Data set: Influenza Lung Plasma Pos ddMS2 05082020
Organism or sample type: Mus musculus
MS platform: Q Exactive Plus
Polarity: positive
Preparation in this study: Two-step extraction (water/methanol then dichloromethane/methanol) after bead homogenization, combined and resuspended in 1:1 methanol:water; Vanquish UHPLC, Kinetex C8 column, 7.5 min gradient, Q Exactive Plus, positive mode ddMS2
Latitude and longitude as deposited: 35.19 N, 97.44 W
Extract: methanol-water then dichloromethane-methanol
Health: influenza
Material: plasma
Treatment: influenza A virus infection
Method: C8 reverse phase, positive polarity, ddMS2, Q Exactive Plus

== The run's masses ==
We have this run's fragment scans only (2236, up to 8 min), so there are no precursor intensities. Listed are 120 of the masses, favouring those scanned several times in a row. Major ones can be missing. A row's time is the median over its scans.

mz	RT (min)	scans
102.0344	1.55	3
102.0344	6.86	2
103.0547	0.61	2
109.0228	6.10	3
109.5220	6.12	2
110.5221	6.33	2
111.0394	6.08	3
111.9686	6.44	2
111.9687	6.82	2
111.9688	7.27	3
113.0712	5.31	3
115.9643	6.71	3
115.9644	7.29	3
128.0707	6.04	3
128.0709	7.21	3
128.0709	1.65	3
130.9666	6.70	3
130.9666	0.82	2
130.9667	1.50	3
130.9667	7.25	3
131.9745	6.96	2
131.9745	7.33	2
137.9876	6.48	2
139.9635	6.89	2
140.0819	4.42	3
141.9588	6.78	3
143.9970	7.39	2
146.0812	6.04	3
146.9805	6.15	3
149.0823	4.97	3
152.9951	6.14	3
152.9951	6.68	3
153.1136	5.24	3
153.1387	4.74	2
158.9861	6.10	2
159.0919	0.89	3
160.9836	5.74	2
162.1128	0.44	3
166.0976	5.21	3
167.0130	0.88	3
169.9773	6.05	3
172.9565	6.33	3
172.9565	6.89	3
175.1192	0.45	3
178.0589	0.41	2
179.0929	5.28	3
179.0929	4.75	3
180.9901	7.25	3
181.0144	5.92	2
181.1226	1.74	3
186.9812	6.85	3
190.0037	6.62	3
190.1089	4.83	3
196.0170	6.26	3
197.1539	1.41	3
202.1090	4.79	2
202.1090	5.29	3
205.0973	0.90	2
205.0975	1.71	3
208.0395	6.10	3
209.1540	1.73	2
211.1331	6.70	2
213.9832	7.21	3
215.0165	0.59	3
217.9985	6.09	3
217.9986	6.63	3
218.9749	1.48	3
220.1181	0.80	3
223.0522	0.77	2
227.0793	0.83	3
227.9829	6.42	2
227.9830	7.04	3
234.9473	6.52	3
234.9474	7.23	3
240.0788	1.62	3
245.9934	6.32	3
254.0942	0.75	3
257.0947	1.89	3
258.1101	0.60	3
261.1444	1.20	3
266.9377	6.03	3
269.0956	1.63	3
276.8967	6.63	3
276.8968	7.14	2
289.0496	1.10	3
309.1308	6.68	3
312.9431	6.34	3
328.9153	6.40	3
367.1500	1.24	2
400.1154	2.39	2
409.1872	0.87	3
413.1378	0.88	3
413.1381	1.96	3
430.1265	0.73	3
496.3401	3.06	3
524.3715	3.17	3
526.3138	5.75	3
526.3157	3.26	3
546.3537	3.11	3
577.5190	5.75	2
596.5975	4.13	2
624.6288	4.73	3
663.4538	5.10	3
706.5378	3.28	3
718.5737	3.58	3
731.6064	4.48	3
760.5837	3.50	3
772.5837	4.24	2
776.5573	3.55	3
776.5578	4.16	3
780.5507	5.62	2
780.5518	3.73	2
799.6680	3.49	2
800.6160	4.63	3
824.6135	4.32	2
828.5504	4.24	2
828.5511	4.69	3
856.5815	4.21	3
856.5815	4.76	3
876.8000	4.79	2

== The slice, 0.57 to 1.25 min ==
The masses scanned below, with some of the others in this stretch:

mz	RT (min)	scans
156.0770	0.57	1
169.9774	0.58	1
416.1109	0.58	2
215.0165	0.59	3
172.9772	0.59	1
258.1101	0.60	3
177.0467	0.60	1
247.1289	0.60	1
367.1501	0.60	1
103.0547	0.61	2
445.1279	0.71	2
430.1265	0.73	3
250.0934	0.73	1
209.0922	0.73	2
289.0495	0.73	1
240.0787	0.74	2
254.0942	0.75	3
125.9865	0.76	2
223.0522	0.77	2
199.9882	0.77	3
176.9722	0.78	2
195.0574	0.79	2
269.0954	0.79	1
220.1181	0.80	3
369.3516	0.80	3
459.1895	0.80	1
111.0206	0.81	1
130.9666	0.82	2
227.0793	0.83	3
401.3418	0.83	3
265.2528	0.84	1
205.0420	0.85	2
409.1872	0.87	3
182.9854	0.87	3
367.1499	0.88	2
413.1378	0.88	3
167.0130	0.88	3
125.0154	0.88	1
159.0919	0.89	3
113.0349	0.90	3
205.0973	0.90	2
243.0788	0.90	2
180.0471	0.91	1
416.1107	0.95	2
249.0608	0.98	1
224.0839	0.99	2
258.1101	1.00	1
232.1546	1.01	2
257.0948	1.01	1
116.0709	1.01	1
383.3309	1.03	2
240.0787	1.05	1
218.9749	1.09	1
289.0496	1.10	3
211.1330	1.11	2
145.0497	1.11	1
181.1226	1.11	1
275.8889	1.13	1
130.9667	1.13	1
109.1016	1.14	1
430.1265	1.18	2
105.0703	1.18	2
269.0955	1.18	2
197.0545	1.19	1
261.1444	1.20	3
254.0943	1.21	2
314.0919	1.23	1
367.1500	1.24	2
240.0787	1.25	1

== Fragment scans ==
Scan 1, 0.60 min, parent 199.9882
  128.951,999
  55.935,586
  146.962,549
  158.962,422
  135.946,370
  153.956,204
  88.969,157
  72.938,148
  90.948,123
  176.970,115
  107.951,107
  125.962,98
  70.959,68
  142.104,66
Likely inorganic or metal-containing ion.

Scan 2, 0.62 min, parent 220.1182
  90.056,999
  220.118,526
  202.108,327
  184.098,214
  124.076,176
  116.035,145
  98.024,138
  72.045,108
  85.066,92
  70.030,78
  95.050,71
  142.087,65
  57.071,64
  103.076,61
Neutral formula C9H17NO5 ([M+H]+); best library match pantothenic acid, SMILES C(CC(=O)O)NC(=O)C(O)C(C)(C)CO.
Fragment ions: m/z 57.071 C4H9+ | m/z 70.030 C3H4NO+ | m/z 72.045 C3H6NO+ | m/z 85.066 C5H9O+ | m/z 90.056 C3H8NO2+ | m/z 95.050 C6H7O+ | m/z 98.024 C4H4NO2+ | m/z 103.076 C5H11O2+ | m/z 116.035 C4H6NO3+ | m/z 124.076 C7H10NO+ | m/z 142.087 C7H12NO2+ (loss of C2H6O3) | m/z 184.098 C9H14NO3+ (loss of 2 H2O) | m/z 202.108 C9H16NO4+ (loss of H2O) | m/z 220.118 C9H18NO5+ precursor

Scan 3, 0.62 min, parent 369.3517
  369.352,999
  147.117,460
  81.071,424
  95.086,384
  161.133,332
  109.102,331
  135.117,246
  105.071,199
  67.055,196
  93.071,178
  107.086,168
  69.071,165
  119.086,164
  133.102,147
Composition C27H45+; not identified further.
Fragment ions: m/z 67.055 C5H7+ | m/z 69.071 C5H9+ | m/z 81.071 C6H9+ | m/z 93.071 C7H9+ | m/z 95.086 C7H11+ | m/z 105.071 C8H9+ | m/z 107.086 C8H11+ | m/z 109.102 C8H13+ | m/z 119.086 C9H11+ | m/z 133.102 C10H13+ | m/z 135.117 C10H15+ | m/z 147.117 C11H15+ | m/z 161.133 C12H17+ | m/z 369.352 C27H45+ precursor

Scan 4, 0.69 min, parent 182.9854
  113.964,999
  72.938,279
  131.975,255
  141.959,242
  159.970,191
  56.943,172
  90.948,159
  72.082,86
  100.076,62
Likely inorganic or metal-containing ion.

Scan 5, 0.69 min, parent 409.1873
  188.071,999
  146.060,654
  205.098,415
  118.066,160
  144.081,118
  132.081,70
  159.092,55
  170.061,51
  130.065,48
Composition C22H25N4O4+; not identified further.
Fragment ions: m/z 118.066 C8H8N+ | m/z 130.065 C9H8N+ | m/z 132.081 C9H10N+ | m/z 144.081 C10H10N+ | m/z 146.060 C9H8NO+ | m/z 159.092 C10H11N2+ | m/z 170.061 C11H8NO+ | m/z 188.071 C11H10NO2+ | m/z 205.098 C11H13N2O2+

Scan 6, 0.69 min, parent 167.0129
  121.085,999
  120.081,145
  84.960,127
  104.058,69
Likely inorganic or metal-containing ion. A better scan would help confirm this.

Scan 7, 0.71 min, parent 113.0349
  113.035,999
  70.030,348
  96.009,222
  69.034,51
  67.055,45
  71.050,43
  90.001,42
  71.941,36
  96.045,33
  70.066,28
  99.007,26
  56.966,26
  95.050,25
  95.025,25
Likely Uracil, O=c1cc[nH]c(=O)[nH]1 (C4H4N2O2, [M+H]+).
Possible structures for C4H4N2O2 [M+H]+ (probability): 0.78 Uracil, O=c1cc[nH]c(=O)[nH]1 | 0.22 other
Fragment ions: m/z 70.030 C3H4NO+ (loss of HNCO) | m/z 95.025 C4H3N2O+ (loss of H2O) | m/z 96.009 C4H2NO2+ (loss of NH3) | m/z 113.035 C4H5N2O2+ precursor

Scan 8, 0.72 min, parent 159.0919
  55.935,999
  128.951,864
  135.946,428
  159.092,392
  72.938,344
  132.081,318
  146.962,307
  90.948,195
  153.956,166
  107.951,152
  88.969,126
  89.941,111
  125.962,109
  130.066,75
Likely inorganic or metal-containing ion.

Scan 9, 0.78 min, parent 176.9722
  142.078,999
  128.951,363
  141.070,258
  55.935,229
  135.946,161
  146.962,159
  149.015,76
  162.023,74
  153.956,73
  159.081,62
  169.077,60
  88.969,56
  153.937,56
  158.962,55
Likely inorganic or metal-containing ion.

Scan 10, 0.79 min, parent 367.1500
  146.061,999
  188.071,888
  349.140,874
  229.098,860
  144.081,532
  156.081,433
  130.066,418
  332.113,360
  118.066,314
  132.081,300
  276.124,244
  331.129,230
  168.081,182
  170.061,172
Formula C17H22N2O7, ion [M+H]+. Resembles 1-beta-D-Glucopyranosyl-L-tryptophan (NC(Cc1cn(C2OC(CO)C(O)C(O)C2O)c2ccccc12)C(=O)O) but not peak for peak; possibly an isomer.
Fragment ions: m/z 118.066 C8H8N+ | m/z 130.066 C9H8N+ | m/z 132.081 C9H10N+ | m/z 144.081 C10H10N+ | m/z 146.061 C9H8NO+ | m/z 156.081 C11H10N+ | m/z 168.081 C12H10N+ | m/z 170.061 C11H8NO+ | m/z 188.071 C11H10NO2+ | m/z 229.098 C13H13N2O2+ | m/z 276.124 C15H18NO4+ (loss of C2H5NO3)

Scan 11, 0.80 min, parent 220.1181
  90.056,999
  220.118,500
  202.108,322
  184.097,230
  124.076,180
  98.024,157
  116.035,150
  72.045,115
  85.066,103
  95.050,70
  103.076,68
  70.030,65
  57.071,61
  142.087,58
C9H17NO5, seen as [M+H]+. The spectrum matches pantothenic acid, O=C(O)CCNC(=O)C(O)C(C)(C)CO (MSI level 2).
Fragment ions: m/z 57.071 C4H9+ | m/z 70.030 C3H4NO+ | m/z 72.045 C3H6NO+ | m/z 85.066 C5H9O+ | m/z 90.056 C3H8NO2+ | m/z 95.050 C6H7O+ | m/z 98.024 C4H4NO2+ | m/z 103.076 C5H11O2+ | m/z 116.035 C4H6NO3+ | m/z 124.076 C7H10NO+ | m/z 142.087 C7H12NO2+ (loss of C2H6O3) | m/z 184.097 C9H14NO3+ (loss of 2 H2O) | m/z 202.108 C9H16NO4+ (loss of H2O) | m/z 220.118 C9H18NO5+ precursor

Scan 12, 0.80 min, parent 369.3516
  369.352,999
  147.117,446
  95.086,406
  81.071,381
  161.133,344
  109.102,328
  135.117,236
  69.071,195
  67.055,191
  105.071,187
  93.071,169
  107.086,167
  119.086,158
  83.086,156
Composition C27H45+; not identified further. Likely class: Steroids and steroid derivatives.
Fragment ions: m/z 67.055 C5H7+ | m/z 69.071 C5H9+ | m/z 81.071 C6H9+ | m/z 83.086 C6H11+ | m/z 93.071 C7H9+ | m/z 95.086 C7H11+ | m/z 105.071 C8H9+ | m/z 107.086 C8H11+ | m/z 109.102 C8H13+ | m/z 119.086 C9H11+ | m/z 135.117 C10H15+ | m/z 147.117 C11H15+ | m/z 161.133 C12H17+ | m/z 369.352 C27H45+ precursor

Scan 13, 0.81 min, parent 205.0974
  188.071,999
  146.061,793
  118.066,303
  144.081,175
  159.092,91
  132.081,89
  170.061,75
C11H12N2O2, seen as [M+H]+. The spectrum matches Tryptophan, C(=O)(O)C(N)Cc1c[nH]c2ccccc12 (MSI level 2). The isomer O=C(O)CNCc1c[nH]c2ccccc12 fits about as well.
Fragment ions: m/z 118.066 C8H8N+ (loss of C3H5NO2) | m/z 132.081 C9H10N+ (loss of C2H3NO2) | m/z 144.081 C10H10N+ (loss of CH3NO2) | m/z 146.061 C9H8NO+ (loss of C2H5NO) | m/z 159.092 C10H11N2+ (loss of CH2O2) | m/z 170.061 C11H8NO+ (loss of H2O + NH3) | m/z 188.071 C11H10NO2+ (loss of NH3)

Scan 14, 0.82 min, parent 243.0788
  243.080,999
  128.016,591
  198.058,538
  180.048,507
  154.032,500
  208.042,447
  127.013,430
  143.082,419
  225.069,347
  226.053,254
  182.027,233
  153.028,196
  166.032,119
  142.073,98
Probably not a sample metabolite as such: iron adduct ion, FeC9H19N2O2+.

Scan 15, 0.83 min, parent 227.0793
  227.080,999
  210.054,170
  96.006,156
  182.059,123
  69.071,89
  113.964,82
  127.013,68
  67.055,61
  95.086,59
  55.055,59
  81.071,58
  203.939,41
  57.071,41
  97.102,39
Elutes with scan 13, and together they fit one molecule, C11H12N2O2, as [M+H]+ there and [M+Na]+ here. Likely Tryptophan, NC(Cc1c[nH]c2ccccc12)C(=O)O (C11H12N2O2, [M+Na]+).
Possible structures for C11H12N2O2 [M+Na]+ (probability): 0.76 Tryptophan, NC(Cc1c[nH]c2ccccc12)C(=O)O | 0.24 other
Fragment ions: m/z 55.055 C4H7+ | m/z 57.071 C4H9+ | m/z 67.055 C5H7+ | m/z 69.071 C5H9+ | m/z 81.071 C6H9+ | m/z 95.086 C7H11+ | m/z 96.006 C2H3NNaO2+ | m/z 182.059 C10H9NNaO+ (loss of CH3NO) | m/z 210.054 C11H9NNaO2+ (loss of NH3) | m/z 227.080 C11H12N2NaO2+ precursor

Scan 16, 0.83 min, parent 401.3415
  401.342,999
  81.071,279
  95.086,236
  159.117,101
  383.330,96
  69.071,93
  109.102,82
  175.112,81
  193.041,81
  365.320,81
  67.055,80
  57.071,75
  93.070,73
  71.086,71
Likely 7-Oxocholesterol, CC(C)CCCC(C)C1CCC2C3C(=O)C=C4CC(O)CCC4(C)C3CCC12C or a close isomer (C27H44O2, [M+H]+). Likely class: Steroids and steroid derivatives.
Possible structures for C27H44O2 [M+H]+ (probability): 0.31 7-Oxocholesterol, CC(C)CCCC(C)C1CCC2C3C(=O)C=C4CC(O)CCC4(C)C3CCC12C | 0.06 CC(C)CCCC(C)C1CCC2C3C(=O)C4OC45CCCCC5(C)C3CCC12C | 0.04 7-Dehydrocholesterol 5,6-oxide, CC(C)CCCC(C)C1CCC2C3=CC4OC45CC(O)CCC5(C)C3CCC21C | 0.59 other
Fragment ions: m/z 57.071 C4H9+ | m/z 67.055 C5H7+ | m/z 69.071 C5H9+ | m/z 71.086 C5H11+ | m/z 81.071 C6H9+ | m/z 93.070 C7H9+ | m/z 95.086 C7H11+ | m/z 109.102 C8H13+ | m/z 159.117 C12H15+ | m/z 175.112 C12H15O+ | m/z 401.342 C27H45O2+ precursor

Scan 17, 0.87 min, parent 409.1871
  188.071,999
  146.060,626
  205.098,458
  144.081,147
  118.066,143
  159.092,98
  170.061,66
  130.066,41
Comes out with scan 13, and the two masses fit one molecule, C11H12N2O2, as [M+H]+ there and [2M+H]+ here. So this ion is probably C22H25N4O4+.
Fragment ions: m/z 118.066 C8H8N+ | m/z 130.066 C9H8N+ | m/z 144.081 C10H10N+ | m/z 146.060 C9H8NO+ | m/z 159.092 C10H11N2+ | m/z 170.061 C11H8NO+ | m/z 188.071 C11H10NO2+ | m/z 205.098 C11H13N2O2+

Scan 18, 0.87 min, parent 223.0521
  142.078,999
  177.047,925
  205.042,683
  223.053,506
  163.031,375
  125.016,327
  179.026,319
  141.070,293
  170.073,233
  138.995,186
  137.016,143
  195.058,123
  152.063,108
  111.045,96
Likely formula C12H11ClO2 ([M+H]+, ion C12H12ClO2+).
Possible structures for C12H11ClO2 [M+H]+ (probability): 0.06 4-(4-chlorophenyl)cyclohexane-1,2-dione, O=C1CCC(c2ccc(Cl)cc2)CC1=O | 0.05 2-(4-chlorophenyl)-4-methyl-2,3-dihydropyran-6-one, CC1=CC(=O)OC(c2ccc(Cl)cc2)C1 | 0.89 other
Fragment ions: m/z 111.045 C6H7O2+ | m/z 125.016 C7H6Cl+ (loss of C5H6O2) | m/z 137.016 C8H6Cl+ (loss of C4H6O2) | m/z 138.995 C7H4ClO+ (loss of C5H8O) | m/z 141.070 C11H9+ (loss of CH3ClO2) | m/z 142.078 C11H10+• | m/z 152.063 C12H8+• | m/z 163.031 C10H8Cl+ (loss of C2H4O2) | m/z 170.073 C12H10O+• | m/z 177.047 C11H10Cl+ (loss of CH2O2) | m/z 179.026 C10H8ClO+ (loss of C2H4O) | m/z 195.058 C11H12ClO+ (loss of CO) | m/z 205.042 C12H10ClO+ (loss of H2O) | m/z 223.053 C12H12ClO2+ precursor

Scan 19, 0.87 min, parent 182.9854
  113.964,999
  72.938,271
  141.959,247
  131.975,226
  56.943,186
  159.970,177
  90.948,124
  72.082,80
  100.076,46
Likely inorganic or metal-containing ion.

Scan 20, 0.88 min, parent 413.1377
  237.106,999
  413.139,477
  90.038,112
Likely formula C18H24N2O7S ([M+H]+, ion C18H25N2O7S+).
Possible structures for C18H24N2O7S [M+H]+ (probability): 0.28 Cc1cc(OC2OC(C(=O)O)C(O)C(O)C2O)cc(C)c1NC1=NCCCS1 | 0.26 Cc1ccc(OC2OC(C(=O)O)C(O)C(O)C2O)c(C)c1NC1=NCCCS1 | 0.46 other
Fragment ions: m/z 90.038 C3H8NS+ | m/z 237.106 C12H17N2OS+ | m/z 413.139 C18H25N2O7S+ precursor

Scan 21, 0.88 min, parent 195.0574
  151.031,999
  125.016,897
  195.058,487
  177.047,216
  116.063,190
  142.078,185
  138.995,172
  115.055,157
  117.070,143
Best ion formula, uncertain: C11H12ClO+. Possibly formed in the source.
Fragment ions: m/z 115.055 C9H7+ (loss of C2H5ClO) | m/z 116.063 C9H8+• | m/z 117.070 C9H9+ (loss of C2H3ClO) | m/z 125.016 C7H6Cl+ (loss of C4H6O) | m/z 138.995 C7H4ClO+ (loss of C4H8) | m/z 142.078 C11H10+• | m/z 151.031 C9H8Cl+ (loss of C2H4O) | m/z 177.047 C11H10Cl+ (loss of H2O) | m/z 195.058 C11H12ClO+ precursor

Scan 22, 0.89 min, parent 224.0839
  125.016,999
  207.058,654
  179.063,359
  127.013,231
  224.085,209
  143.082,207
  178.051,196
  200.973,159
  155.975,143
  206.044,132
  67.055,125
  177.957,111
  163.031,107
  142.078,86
Composition C12H15ClNO+; not identified further. Likely class: Benzene and substituted derivatives.
Fragment ions: m/z 67.055 C5H7+ | m/z 125.016 C7H6Cl+ (loss of C5H9NO) | m/z 163.031 C10H8Cl+ (loss of C2H7NO) | m/z 179.063 C11H12Cl+ (loss of CH3NO) | m/z 207.058 C12H12ClO+ (loss of NH3) | m/z 224.085 C12H15ClNO+ precursor

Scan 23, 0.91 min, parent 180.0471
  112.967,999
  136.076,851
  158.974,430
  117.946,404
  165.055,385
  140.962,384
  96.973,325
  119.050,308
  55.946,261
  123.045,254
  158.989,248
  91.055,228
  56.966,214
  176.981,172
Small ions: 91.055 C7H7+.

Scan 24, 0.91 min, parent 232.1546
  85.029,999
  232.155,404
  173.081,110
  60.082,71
Lipid CAR 4:0 (C11H22NO4, [M]+), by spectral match. The spectrum gives chain length, not branching or attachment site.
Fragment ions: m/z 60.082 C3H10N+ | m/z 85.029 C4H5O2+ | m/z 173.081 C8H13O4+ (loss of C3H9N) | m/z 232.155 C11H22NO4+ precursor

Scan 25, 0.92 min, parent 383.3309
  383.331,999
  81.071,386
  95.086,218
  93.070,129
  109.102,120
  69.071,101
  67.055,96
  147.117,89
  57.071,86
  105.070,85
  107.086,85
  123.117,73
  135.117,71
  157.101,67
[M+H]+ of C27H42O; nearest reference CC(C)CCCC(C)C1CCC2C3=CC=C4CC(=O)CCC4(C)C3CCC21C, or a close isomer.
Fragment ions: m/z 81.071 C6H9+ | m/z 93.070 C7H9+ | m/z 95.086 C7H11+ | m/z 107.086 C8H11+ | m/z 109.102 C8H13+ | m/z 123.117 C9H15+ | m/z 135.117 C10H15+ | m/z 147.117 C11H15+ | m/z 157.101 C12H13+ | m/z 383.331 C27H43O+ precursor

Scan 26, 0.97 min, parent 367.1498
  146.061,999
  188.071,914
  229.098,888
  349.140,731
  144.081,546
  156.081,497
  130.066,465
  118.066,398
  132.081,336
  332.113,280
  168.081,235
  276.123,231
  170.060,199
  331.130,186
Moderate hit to 1-beta-D-Glucopyranosyl-L-tryptophan, NC(Cc1cn(C2OC(CO)C(O)C(O)C2O)c2ccccc12)C(=O)O; C17H22N2O7 as [M+H]+. The formula is firmer than the structure.
Fragment ions: m/z 118.066 C8H8N+ | m/z 130.066 C9H8N+ | m/z 132.081 C9H10N+ | m/z 144.081 C10H10N+ | m/z 146.061 C9H8NO+ | m/z 156.081 C11H10N+ | m/z 168.081 C12H10N+ | m/z 170.060 C11H8NO+ | m/z 188.071 C11H10NO2+ | m/z 229.098 C13H13N2O2+

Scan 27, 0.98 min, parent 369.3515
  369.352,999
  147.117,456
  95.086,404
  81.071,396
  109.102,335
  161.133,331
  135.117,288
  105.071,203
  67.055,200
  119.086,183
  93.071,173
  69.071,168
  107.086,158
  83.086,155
Composition C27H45+; not identified further.
Fragment ions: m/z 67.055 C5H7+ | m/z 69.071 C5H9+ | m/z 81.071 C6H9+ | m/z 83.086 C6H11+ | m/z 93.071 C7H9+ | m/z 95.086 C7H11+ | m/z 105.071 C8H9+ | m/z 107.086 C8H11+ | m/z 109.102 C8H13+ | m/z 119.086 C9H11+ | m/z 135.117 C10H15+ | m/z 147.117 C11H15+ | m/z 161.133 C12H17+ | m/z 369.352 C27H45+ precursor

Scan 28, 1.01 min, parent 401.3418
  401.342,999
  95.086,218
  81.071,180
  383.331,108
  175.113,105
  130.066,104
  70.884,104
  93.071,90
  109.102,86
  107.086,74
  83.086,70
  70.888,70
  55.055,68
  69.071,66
Composition C27H45O2+; not identified further.
Possible structures for C27H44O2 [M+H]+ (probability): 0.22 alfacalcidol, C=C1C(=CC=C2CCCC3(C)C2CCC3C(C)CCCC(C)C)CC(O)CC1O | 0.08 25-epoxycholesterol, CC(CCC1OC1(C)C)C1CCC2C3CC=C4CC(O)CCC4(C)C3CCC12C | 0.08 CC(CCC1OC1(C)C)C1CCC2C3=C(CCC21C)C1(C)CCC(O)CC1CC3 | 0.06 7-Oxocholesterol, CC(C)CCCC(C)C1CCC2C3C(=O)C=C4CC(O)CCC4(C)C3CCC12C | 0.04 CC(C)CCCC(C)C1CCC2C3CCC4=CCC(=O)C(O)C4(C)C3CCC12C | 0.52 other
Fragment ions: m/z 55.055 C4H7+ | m/z 69.071 C5H9+ | m/z 81.071 C6H9+ | m/z 83.086 C6H11+ | m/z 93.071 C7H9+ | m/z 95.086 C7H11+ | m/z 107.086 C8H11+ | m/z 109.102 C8H13+ | m/z 175.113 C12H15O+ | m/z 401.342 C27H45O2+ precursor

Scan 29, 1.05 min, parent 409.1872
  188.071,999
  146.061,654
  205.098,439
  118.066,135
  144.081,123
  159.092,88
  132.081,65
This mass peaks at the same time as that of scan 13, and the two masses fit one molecule, C11H12N2O2, as [M+H]+ there and [2M+H]+ here. The ion is then C22H25N4O4+.
Fragment ions: m/z 118.066 C8H8N+ | m/z 132.081 C9H10N+ | m/z 144.081 C10H10N+ | m/z 146.061 C9H8NO+ | m/z 159.092 C10H11N2+ | m/z 188.071 C11H10NO2+ | m/z 205.098 C11H13N2O2+

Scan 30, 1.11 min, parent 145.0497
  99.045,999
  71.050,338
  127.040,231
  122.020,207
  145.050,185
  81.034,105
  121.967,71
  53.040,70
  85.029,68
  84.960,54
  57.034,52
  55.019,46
Composition C6H9O4+; not identified further.
Fragment ions: m/z 53.040 C4H5+ (loss of C2H4O4) | m/z 55.019 C3H3O+ (loss of C3H6O3) | m/z 57.034 C3H5O+ (loss of C3H4O3) | m/z 71.050 C4H7O+ (loss of C2H2O3) | m/z 81.034 C5H5O+ (loss of CH2O2 + H2O) | m/z 85.029 C4H5O2+ (loss of C2H4O2) | m/z 99.045 C5H7O2+ (loss of CH2O2) | m/z 127.040 C6H7O3+ (loss of H2O) | m/z 145.050 C6H9O4+ precursor

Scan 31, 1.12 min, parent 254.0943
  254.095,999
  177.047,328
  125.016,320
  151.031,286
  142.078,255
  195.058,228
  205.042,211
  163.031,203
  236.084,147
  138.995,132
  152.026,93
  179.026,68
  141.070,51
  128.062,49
Likely formula C13H16ClNO2 ([M+H]+, ion C13H17ClNO2+). Likely class: Benzene and substituted derivatives.
Possible structures for C13H16ClNO2 [M+H]+ (probability): 0.35 Cyclohexanone, 2-(2-chlorophenyl)-6-hydroxy-2-(methylamino), CNC1(c2ccccc2Cl)CCCC(O)C1=O | 0.12 4-Hydroxyketamine, CNC1(c2ccccc2Cl)CC(O)CCC1=O | 0.11 CNC1(c2ccccc2Cl)CCC(O)CC1=O | 0.42 other
Fragment ions: m/z 125.016 C7H6Cl+ | m/z 128.062 C10H8+• | m/z 138.995 C7H4ClO+ | m/z 141.070 C11H9+ | m/z 142.078 C11H10+• | m/z 151.031 C9H8Cl+ | m/z 152.026 C8H7ClN+ | m/z 163.031 C10H8Cl+ (loss of C3H9NO2) | m/z 177.047 C11H10Cl+ (loss of C2H7NO2) | m/z 179.026 C10H8ClO+ (loss of C3H9NO) | m/z 195.058 C11H12ClO+ (loss of C2H5NO) | m/z 205.042 C12H10ClO+ | m/z 254.095 C13H17ClNO2+ precursor

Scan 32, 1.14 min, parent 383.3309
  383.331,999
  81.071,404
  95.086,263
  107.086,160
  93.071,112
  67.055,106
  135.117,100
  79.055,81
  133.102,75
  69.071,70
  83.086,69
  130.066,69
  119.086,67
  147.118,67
Level 3: C27H42O | [M+H]+ | CC(C)CCCC(C)C1CCC2C3=CC=C4CC(=O)CCC4(C)C3CCC21C or isomer.
Fragment ions: m/z 79.055 C6H7+ | m/z 81.071 C6H9+ | m/z 83.086 C6H11+ | m/z 93.071 C7H9+ | m/z 95.086 C7H11+ | m/z 107.086 C8H11+ | m/z 135.117 C10H15+ | m/z 147.118 C11H15+ | m/z 383.331 C27H43O+ precursor

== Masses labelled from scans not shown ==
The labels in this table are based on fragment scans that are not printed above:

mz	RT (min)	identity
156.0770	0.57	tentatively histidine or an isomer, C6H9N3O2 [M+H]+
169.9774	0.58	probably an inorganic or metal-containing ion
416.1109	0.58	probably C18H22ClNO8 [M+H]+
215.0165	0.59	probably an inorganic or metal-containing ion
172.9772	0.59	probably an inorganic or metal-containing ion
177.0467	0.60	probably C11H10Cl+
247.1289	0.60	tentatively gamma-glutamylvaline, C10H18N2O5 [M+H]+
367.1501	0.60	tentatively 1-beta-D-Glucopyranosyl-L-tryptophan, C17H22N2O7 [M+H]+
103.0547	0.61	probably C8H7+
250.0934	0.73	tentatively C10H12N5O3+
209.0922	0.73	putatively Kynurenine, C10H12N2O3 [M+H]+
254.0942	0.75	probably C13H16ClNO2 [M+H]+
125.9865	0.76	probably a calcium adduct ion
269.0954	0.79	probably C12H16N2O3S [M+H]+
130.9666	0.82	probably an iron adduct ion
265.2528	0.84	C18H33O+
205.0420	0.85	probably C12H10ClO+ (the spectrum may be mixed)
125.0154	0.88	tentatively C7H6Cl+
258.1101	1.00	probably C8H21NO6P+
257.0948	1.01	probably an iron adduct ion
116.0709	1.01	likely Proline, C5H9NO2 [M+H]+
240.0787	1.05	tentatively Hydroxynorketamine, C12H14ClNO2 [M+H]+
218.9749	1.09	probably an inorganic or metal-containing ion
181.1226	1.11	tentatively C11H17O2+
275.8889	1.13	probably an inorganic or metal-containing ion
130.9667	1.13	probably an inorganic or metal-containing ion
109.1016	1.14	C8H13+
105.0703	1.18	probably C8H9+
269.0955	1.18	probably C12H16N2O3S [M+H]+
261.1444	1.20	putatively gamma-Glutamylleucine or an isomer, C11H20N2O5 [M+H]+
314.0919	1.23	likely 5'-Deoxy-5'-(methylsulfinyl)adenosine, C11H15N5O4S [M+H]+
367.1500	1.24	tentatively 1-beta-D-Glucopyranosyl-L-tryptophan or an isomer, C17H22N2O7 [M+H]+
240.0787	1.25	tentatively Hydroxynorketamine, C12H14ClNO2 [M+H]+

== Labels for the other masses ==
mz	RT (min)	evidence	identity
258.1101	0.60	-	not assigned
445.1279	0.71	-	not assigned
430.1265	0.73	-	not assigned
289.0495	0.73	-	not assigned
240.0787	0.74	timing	probably [M+NH4]+ of the molecule that gives 223.0522 (C12H11ClO2)
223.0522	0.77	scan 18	probably C12H11ClO2 [M+H]+
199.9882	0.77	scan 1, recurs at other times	probably an inorganic or metal-containing ion (perhaps background, or a peak's tail)
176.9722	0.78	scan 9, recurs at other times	probably an inorganic or metal-containing ion (perhaps background, or a peak's tail)
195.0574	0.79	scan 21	tentatively C11H12ClO+
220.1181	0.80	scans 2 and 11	putatively pantothenic acid, C9H17NO5 [M+H]+
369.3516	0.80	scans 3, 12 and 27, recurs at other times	C27H45+ (perhaps background, or a peak's tail)
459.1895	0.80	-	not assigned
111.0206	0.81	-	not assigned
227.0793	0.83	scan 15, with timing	probably [M+Na]+ of the molecule that gives 205.0973 (putatively Tryptophan or an isomer)
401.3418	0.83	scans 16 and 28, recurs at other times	likely 7-Oxocholesterol or an isomer, C27H44O2 [M+H]+ (perhaps background, or a peak's tail)
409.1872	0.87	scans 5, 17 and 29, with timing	probably [2M+H]+ of the molecule that gives 205.0973 (putatively Tryptophan or an isomer)
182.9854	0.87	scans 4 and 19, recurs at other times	probably an inorganic or metal-containing ion (perhaps background, or a peak's tail)
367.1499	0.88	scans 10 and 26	tentatively 1-beta-D-Glucopyranosyl-L-tryptophan or an isomer, C17H22N2O7 [M+H]+
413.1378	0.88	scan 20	probably C18H24N2O7S [M+H]+
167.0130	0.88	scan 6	probably an inorganic or metal-containing ion
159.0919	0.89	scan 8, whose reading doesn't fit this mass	not assigned
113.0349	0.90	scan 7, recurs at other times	likely Uracil, C4H4N2O2 [M+H]+ (perhaps background, or a peak's tail)
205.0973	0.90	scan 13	putatively Tryptophan or an isomer, C11H12N2O2 [M+H]+
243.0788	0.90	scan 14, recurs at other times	probably an iron adduct ion (perhaps background, or a peak's tail)
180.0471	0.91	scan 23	not assigned
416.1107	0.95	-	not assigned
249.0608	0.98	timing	probably [M+2Na-H]+ of the molecule that gives 205.0973 (putatively Tryptophan or an isomer)
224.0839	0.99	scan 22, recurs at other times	C12H15ClNO+ (perhaps background, or a peak's tail)
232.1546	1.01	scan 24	putatively CAR 4:0, C11H22NO4 [M]+
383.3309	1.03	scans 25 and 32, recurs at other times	tentatively CC(C)CCCC(C)C1CCC2C3=CC=C4CC(=O)CCC4(C)C3CCC21C or an isomer, C27H42O [M+H]+ (perhaps background, or a peak's tail)
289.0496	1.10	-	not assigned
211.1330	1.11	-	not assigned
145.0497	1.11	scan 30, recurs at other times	C6H9O4+ (perhaps background, or a peak's tail)
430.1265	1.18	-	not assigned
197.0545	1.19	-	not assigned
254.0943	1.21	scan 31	probably C13H16ClNO2 [M+H]+

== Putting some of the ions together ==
- At 0.77 min, 2 masses probably come from one molecule, C12H11ClO2: 223.0522 [M+H]+ and 240.0787 [M+NH4]+.
- At 0.90 min, 4 masses probably come from one molecule, putatively Tryptophan or an isomer (C11H12N2O2): 205.0973 [M+H]+, 227.0793 [M+Na]+, 249.0608 [M+2Na-H]+ and 409.1872 [2M+H]+.